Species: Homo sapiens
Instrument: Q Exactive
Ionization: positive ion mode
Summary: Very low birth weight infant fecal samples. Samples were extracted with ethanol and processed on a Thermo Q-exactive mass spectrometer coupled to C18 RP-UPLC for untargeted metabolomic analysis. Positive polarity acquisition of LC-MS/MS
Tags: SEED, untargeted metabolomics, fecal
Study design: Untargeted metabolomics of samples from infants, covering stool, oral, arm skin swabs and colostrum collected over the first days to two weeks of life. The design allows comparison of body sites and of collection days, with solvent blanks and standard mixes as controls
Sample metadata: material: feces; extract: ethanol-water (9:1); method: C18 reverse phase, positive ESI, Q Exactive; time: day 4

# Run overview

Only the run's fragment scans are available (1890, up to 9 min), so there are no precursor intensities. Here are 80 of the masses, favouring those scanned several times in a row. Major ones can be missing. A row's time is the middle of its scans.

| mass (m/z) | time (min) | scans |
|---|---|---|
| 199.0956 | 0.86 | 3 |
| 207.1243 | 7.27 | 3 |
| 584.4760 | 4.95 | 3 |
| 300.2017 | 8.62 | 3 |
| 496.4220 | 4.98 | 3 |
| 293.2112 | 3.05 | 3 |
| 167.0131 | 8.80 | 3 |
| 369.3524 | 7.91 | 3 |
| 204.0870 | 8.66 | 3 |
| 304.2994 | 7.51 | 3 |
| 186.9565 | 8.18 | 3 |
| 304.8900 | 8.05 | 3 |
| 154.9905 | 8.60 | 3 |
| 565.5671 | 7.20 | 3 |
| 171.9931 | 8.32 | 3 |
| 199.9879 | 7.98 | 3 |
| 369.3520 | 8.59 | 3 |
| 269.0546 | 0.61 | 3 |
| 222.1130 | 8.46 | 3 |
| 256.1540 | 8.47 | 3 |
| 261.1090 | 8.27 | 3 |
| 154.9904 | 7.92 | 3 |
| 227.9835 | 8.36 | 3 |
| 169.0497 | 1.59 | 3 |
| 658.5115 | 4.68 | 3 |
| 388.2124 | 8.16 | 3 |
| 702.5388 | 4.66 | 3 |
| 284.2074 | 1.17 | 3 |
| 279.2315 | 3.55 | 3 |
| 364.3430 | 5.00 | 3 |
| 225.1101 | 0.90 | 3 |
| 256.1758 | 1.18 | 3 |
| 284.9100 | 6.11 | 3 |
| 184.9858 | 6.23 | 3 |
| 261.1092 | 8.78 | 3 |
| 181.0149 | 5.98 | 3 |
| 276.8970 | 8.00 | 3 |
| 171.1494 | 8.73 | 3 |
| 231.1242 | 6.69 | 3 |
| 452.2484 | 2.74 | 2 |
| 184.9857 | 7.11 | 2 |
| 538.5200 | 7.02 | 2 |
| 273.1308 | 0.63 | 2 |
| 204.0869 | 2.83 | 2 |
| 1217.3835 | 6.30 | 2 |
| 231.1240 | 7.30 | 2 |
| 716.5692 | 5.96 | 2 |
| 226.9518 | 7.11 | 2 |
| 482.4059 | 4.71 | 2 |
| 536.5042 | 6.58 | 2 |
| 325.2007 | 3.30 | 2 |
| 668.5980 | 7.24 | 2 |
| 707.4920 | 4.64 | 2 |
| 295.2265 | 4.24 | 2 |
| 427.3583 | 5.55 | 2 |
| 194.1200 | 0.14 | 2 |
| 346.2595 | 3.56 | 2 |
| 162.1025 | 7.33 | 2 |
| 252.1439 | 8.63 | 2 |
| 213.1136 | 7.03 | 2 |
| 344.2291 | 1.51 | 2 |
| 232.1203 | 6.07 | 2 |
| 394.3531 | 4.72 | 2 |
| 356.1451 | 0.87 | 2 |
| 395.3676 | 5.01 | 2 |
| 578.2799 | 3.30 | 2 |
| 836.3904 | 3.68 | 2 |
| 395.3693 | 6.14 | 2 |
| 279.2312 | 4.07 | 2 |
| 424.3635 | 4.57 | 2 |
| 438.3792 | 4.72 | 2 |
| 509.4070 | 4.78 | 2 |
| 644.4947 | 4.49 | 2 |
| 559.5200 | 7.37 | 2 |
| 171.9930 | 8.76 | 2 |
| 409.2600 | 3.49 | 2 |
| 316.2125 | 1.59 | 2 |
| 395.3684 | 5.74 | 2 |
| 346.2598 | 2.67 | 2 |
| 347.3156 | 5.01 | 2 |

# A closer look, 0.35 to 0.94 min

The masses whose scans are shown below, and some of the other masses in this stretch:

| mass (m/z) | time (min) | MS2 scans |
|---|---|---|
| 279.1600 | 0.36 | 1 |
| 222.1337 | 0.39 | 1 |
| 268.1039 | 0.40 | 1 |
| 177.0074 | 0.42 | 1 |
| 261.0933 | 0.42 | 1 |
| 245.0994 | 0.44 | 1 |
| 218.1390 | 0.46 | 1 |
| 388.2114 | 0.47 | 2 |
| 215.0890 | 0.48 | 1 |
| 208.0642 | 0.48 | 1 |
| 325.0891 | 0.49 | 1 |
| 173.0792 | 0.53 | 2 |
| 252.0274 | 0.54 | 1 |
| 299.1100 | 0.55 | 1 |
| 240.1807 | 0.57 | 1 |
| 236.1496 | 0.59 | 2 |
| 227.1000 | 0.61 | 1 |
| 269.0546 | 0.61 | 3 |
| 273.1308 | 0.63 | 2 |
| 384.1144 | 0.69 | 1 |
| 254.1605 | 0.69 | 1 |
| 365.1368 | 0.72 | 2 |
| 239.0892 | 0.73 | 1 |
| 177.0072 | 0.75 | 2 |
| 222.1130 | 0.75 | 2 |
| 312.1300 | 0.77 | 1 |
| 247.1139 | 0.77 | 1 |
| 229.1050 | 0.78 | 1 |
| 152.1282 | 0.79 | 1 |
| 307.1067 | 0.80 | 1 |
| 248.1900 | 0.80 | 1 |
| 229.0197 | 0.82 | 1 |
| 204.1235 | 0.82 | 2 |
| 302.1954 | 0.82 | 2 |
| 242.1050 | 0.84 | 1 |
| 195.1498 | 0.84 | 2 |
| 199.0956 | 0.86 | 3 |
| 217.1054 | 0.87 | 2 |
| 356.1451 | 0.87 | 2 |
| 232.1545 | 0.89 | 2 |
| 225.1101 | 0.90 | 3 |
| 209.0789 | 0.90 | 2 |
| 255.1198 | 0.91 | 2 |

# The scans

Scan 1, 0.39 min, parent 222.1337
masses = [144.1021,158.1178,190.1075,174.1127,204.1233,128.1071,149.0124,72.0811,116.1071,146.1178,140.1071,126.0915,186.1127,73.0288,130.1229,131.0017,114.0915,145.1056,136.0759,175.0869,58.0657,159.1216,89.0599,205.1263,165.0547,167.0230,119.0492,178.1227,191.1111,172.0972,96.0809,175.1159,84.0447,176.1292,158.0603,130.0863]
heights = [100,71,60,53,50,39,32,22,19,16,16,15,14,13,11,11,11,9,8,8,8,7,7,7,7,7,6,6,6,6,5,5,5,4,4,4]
C9H20NO5+; most likely C9H19NO5 as [M+H]+. No structure assigned. Confidence 0.89.
Ranked candidates for C9H19NO5 [M+H]+: 7% CC(C)C(NC(CO)(CO)CO)C(=O)O; 5% 6-(hydroxymethyl)-1-propylpiperidine-2,3,4,5-tetrol, CCCN1C(O)C(O)C(O)C(O)C1CO; 4% CCCC(NC(CO)(CO)CO)C(=O)O; 84% other
Fragment ions: m/z 204.1233 C9H18NO4+; m/z 190.1075 C8H16NO4+; m/z 186.1127 C9H16NO3+; m/z 176.1292 C8H18NO3+; m/z 174.1127 C8H16NO3+; m/z 172.0972 C8H14NO3+; m/z 158.1178 C8H16NO2+; m/z 146.1178 C7H16NO2+; m/z 144.1021 C7H14NO2+; m/z 140.1071 C8H14NO+; m/z 136.0759 C8H10NO+; m/z 130.1229 C7H16NO+; m/z 128.1071 C7H14NO+; m/z 126.0915 C7H12NO+; m/z 119.0492 C8H7O+; m/z 116.1071 C6H14NO+; m/z 114.0915 C6H12NO+; m/z 96.0809 C6H10N+; m/z 89.0599 C4H9O2+; m/z 84.0447 C4H6NO+; m/z 73.0288 C3H5O2+; m/z 72.0811 C4H10N+; m/z 58.0657 C3H8N+

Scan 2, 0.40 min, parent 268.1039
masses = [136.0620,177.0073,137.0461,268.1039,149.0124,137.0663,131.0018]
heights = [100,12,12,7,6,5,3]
Adenosine, Nc1ncnc2c1ncn2C1OC(CO)C(O)C1O; C10H13N5O4, [M+H]+. No standard was run. Confidence 0.91.
Ranked candidates for C10H13N5O4 [M+H]+: 91% Adenosine, Nc1ncnc2c1ncn2C1OC(CO)C(O)C1O; 9% other
Fragment ions: m/z 268.1039 precursor; m/z 137.0461 C5H5N4O+; m/z 136.0620 C5H6N5+ protonated adenine

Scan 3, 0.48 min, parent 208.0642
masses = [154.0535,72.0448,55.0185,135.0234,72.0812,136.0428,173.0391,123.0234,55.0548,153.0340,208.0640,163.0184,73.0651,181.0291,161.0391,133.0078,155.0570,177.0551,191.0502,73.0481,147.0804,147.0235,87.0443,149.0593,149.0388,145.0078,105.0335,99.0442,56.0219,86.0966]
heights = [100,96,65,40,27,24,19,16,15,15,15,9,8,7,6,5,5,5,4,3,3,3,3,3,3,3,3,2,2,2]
[M+H]+ of C7H13NO4S. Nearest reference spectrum 2-Acrylamido-2-methyl-1-propanesulfonic acid, C=CC(=O)NC(C)(C)CS(=O)(=O)O; the fit is partial, so an isomer is as likely.
Fragment ions: m/z 208.0640 precursor; m/z 154.0535 C4H12NO3S+; m/z 136.0428 C4H10NO2S+; m/z 73.0651 C4H9O+; m/z 72.0812 C4H10N+; m/z 72.0448 C3H6NO+; m/z 55.0548 C4H7+; m/z 55.0185 C3H3O+

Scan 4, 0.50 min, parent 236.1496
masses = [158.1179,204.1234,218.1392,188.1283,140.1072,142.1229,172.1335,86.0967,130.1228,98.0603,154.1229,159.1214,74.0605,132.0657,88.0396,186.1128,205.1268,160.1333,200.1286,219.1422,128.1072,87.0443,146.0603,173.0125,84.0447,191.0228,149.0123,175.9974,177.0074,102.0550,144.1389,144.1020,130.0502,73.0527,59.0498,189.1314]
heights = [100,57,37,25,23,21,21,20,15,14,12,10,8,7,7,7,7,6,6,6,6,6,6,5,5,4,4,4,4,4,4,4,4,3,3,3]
C10H22NO5+; most likely C10H21NO5 as [M+H]+. No structure assigned. Confidence 0.95.
Ranked candidates for C10H21NO5 [M+H]+: 15% CC(C)CC(NCC(O)C(O)CO)C(=O)O; 4% CCC(C)C(NCC(O)C(O)CO)C(=O)O; 4% 2-(butylamino)-3,4,5,6-tetrahydroxyhexanal, CCCCNC(C=O)C(O)C(O)C(O)CO; 77% other
Fragment ions: m/z 218.1392 C10H20NO4+; m/z 204.1234 C9H18NO4+; m/z 200.1286 C10H18NO3+; m/z 188.1283 C9H18NO3+; m/z 186.1128 C9H16NO3+; m/z 172.1335 C9H18NO2+; m/z 160.1333 C8H18NO2+; m/z 158.1179 C8H16NO2+; m/z 154.1229 C9H16NO+; m/z 142.1229 C8H16NO+; m/z 140.1072 C8H14NO+; m/z 132.0657 C5H10NO3+; m/z 130.1228 C7H16NO+; m/z 128.1072 C7H14NO+; m/z 98.0603 C5H8NO+; m/z 88.0396 C3H6NO2+; m/z 87.0443 C4H7O2+; m/z 86.0967 C5H12N+; m/z 84.0447 C4H6NO+; m/z 74.0605 C3H8NO+

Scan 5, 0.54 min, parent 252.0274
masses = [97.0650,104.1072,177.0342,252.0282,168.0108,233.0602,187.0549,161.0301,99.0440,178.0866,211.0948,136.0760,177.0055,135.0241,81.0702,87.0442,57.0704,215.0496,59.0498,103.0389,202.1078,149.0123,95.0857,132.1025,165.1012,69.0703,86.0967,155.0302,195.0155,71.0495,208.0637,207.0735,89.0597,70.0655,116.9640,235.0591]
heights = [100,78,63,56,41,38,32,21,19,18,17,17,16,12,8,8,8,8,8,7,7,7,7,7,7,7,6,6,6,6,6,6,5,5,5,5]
Appears at about the same time as scan 3, and together they fit one molecule, C7H13NO4S, as [M+H]+ there and [M+2Na-H]+ here. From this scan alone: By mass alone: 103.0389 C4H7O3+, 97.0650 C6H9O+, 89.0597 C4H9O2+, 87.0442 C4H7O2+, 71.0495 C4H7O+, 70.0655 C4H8N+, 69.0703 C5H9+, 59.0498 C3H7O+, 57.0704 C4H9+.

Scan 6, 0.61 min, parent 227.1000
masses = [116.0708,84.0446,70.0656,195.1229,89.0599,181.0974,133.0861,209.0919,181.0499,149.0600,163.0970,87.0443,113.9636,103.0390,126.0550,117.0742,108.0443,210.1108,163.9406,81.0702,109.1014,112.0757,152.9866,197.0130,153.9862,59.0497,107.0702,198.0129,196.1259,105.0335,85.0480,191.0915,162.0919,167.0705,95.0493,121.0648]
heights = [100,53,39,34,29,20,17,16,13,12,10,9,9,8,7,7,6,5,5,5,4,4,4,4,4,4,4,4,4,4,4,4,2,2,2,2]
By mass alone: 133.0861 C6H13O3+, 116.0708 C5H10NO2+, 103.0390 C4H7O3+, 89.0599 C4H9O2+, 87.0443 C4H7O2+, 84.0446 C4H6NO+, 70.0656 C4H8N+. Often a marker: 133.0861 (polyethylene glycol unit), 89.0599 (polyethylene glycol unit), 84.0446 (glutamate or glutamine fragment); isomers are possible.

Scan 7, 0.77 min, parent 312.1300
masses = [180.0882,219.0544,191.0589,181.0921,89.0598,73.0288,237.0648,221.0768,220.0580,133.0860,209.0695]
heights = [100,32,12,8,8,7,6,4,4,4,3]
[M+H]+ of C12H17N5O5; a weak lead is N2,N2-Dimethylguanosine, CN(C)c1nc2c(ncn2C2OC(CO)C(O)C2O)c(=O)[nH]1 or something close to it. Confidence 0.53. Likely class: Purine nucleosides.
Ranked candidates for C12H17N5O5 [M+H]+: 17% N2,N2-Dimethylguanosine, CN(C)c1nc2c(ncn2C2OC(CO)C(O)C2O)c(=O)[nH]1; 3% OCCNc1ncnc2c1ncn2C1OC(CO)C(O)C1O; 80% other
Fragment ions: m/z 191.0589 C10H9NO3+•; m/z 180.0882 C7H10N5O+; m/z 89.0598 C4H9O2+; m/z 73.0288 C3H5O2+

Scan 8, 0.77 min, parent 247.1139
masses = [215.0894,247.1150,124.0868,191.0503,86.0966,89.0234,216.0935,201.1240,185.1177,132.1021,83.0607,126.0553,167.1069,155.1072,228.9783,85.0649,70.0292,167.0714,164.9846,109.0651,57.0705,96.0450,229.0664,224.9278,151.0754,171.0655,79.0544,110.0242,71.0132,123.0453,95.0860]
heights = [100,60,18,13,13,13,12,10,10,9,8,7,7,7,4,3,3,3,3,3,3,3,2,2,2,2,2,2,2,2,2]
Precursor loses C4H8 to 191.0503.

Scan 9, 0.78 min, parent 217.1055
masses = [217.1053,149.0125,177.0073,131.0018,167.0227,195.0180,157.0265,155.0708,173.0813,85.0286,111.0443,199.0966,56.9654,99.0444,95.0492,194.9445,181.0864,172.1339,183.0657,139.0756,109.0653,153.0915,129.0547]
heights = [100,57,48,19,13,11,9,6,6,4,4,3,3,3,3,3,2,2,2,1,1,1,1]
Tentative composition C9H14N4NaO+. A better scan would help confirm this. Some main peaks are unassigned, so the spectrum may be mixed.

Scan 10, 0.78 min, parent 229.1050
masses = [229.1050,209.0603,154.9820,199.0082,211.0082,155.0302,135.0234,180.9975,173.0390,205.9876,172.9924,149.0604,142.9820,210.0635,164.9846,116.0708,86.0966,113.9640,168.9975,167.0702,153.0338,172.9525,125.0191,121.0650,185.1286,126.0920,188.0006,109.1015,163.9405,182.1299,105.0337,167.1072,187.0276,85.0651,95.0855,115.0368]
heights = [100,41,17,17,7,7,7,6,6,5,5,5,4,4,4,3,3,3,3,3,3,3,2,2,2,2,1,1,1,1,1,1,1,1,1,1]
Composition C9H18NaO5+; not identified further. A better scan would help confirm this.

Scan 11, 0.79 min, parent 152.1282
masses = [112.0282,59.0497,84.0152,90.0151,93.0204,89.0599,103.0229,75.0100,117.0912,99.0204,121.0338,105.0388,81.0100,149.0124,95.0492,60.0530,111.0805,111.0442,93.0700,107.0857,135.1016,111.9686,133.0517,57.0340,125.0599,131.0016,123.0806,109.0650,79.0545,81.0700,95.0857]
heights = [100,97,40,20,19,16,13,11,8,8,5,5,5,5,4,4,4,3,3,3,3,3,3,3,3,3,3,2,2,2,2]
C6H18NO3+; most likely C6H14O3 as [M+NH4]+. No structure assigned. Some main peaks are unassigned, so the spectrum may be mixed.

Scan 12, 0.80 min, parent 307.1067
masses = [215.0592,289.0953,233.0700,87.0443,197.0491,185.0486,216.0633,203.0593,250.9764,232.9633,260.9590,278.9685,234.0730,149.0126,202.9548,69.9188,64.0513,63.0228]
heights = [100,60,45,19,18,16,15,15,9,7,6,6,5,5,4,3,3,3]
Precursor loses H2O to 289.0953. By mass alone: 87.0443 C4H7O2+. Candidate ion formulas, none certain: C10H19N4O5S+, score 0.10.

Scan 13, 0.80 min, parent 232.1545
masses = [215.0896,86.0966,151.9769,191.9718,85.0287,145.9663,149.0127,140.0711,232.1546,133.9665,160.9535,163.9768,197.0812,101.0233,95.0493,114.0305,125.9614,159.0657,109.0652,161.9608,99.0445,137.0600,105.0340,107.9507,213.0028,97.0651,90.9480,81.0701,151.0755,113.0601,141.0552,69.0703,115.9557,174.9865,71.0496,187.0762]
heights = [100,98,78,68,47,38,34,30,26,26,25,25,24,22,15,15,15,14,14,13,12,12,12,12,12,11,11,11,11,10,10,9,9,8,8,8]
Tentative composition C11H22NO4+. Some main peaks are unassigned, so the spectrum may be mixed.

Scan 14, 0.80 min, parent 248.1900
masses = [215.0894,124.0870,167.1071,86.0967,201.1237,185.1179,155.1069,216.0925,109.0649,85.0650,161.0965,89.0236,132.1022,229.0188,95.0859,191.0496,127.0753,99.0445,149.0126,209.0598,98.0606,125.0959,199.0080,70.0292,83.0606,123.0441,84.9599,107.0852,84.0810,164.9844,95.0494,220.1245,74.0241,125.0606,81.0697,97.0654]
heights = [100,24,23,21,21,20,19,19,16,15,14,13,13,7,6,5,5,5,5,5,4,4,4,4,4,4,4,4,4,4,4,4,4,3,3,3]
By mass alone: 86.0967 C5H12N+. Often a marker: 86.0967 (leucine or isoleucine immonium); isomers are possible.

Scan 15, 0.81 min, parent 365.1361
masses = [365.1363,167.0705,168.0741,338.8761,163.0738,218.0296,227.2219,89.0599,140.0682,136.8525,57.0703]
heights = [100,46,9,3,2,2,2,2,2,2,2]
Tentative composition C20H22NaO5+. A better scan would help confirm this. Confidence 0.70.
Fragment ions: m/z 365.1363 precursor; m/z 167.0705 C9H11O3+; m/z 163.0738 C8H12NaO2+

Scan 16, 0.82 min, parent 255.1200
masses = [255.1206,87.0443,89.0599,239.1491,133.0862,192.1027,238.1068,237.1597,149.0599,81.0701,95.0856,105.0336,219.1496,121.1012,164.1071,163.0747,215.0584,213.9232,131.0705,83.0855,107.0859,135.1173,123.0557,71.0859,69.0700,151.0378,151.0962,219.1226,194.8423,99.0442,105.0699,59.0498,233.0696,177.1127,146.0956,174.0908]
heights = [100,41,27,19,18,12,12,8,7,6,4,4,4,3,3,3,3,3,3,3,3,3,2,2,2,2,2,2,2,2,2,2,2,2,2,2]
C11H20NaO5+; most likely C11H20O5 as [M+Na]+. No structure assigned. A better scan would help confirm this. Confidence 0.74.
Fragment ions: m/z 255.1206 precursor; m/z 219.1226 C10H19O5+; m/z 177.1127 C8H17O4+; m/z 163.0747 C10H11O2+; m/z 151.0962 C6H15O4+; m/z 151.0378 C6H8NaO3+; m/z 149.0599 C9H9O2+; m/z 135.1173 C10H15+; m/z 133.0862 C6H13O3+; m/z 131.0705 C6H11O3+; m/z 121.1012 C9H13+; m/z 107.0859 C8H11+; m/z 105.0699 C8H9+; m/z 105.0336 C7H5O+; m/z 99.0442 C5H7O2+; m/z 95.0856 C7H11+; m/z 89.0599 C4H9O2+; m/z 87.0443 C4H7O2+; m/z 83.0855 C6H11+; m/z 81.0701 C6H9+; m/z 71.0859 C5H11+; m/z 69.0700 C5H9+; m/z 59.0498 C3H7O+

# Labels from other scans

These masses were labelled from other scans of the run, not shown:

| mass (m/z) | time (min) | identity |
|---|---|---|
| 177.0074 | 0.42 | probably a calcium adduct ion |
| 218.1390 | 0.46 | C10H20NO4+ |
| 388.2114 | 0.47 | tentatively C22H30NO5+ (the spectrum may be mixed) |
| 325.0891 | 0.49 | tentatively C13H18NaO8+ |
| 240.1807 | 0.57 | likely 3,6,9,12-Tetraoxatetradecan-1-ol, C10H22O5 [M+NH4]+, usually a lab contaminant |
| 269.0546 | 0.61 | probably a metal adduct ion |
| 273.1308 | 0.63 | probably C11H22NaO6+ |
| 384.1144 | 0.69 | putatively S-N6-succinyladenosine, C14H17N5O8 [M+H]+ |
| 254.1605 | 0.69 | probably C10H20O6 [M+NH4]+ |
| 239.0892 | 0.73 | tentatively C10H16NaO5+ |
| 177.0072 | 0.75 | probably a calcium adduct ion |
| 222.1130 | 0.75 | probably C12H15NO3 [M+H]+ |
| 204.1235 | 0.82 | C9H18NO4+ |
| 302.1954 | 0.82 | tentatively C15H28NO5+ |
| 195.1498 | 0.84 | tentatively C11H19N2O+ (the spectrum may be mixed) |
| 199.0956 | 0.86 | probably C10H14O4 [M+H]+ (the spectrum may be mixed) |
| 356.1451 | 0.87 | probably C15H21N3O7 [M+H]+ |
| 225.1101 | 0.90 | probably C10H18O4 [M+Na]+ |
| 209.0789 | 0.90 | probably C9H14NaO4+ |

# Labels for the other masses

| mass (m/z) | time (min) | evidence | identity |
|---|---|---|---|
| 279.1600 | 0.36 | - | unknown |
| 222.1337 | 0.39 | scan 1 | probably C9H19NO5 [M+H]+ |
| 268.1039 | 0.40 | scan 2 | Adenosine, C10H13N5O4 [M+H]+ |
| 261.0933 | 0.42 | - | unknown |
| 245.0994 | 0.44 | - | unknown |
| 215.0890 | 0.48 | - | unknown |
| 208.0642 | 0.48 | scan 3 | tentatively 2-Acrylamido-2-methyl-1-propanesulfonic acid or an isomer, C7H13NO4S [M+H]+ |
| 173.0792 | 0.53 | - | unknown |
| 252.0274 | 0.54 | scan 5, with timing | probably [M+2Na-H]+ of the molecule that gives 208.0642 (tentatively 2-Acrylamido-2-methyl-1-propanesulfonic acid or an isomer) |
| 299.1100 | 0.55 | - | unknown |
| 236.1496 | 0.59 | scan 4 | probably C10H21NO5 [M+H]+ |
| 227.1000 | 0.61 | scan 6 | unknown |
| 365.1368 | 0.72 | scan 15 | tentatively C20H22NaO5+ |
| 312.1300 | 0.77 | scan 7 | tentatively N2,N2-Dimethylguanosine or an isomer, C12H17N5O5 [M+H]+ |
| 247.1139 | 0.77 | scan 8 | unknown |
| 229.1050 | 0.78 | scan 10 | probably C9H18NaO5+ |
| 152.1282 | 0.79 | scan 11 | probably C6H14O3 [M+NH4]+ (the spectrum may be mixed) |
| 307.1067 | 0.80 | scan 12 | unknown |
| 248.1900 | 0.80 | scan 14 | unknown |
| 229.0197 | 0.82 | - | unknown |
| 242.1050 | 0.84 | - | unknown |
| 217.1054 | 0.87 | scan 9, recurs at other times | tentatively C9H14N4NaO+ (the spectrum may be mixed) (perhaps background, or a peak's tail) |
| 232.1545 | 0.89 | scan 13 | tentatively C11H22NO4+ (the spectrum may be mixed) |
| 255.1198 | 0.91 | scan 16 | probably C11H20O5 [M+Na]+ |

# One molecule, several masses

- At 0.48 min, 2 masses probably come from one molecule, tentatively 2-Acrylamido-2-methyl-1-propanesulfonic acid or an isomer (C7H13NO4S): 208.0642 [M+H]+ and 252.0274 [M+2Na-H]+.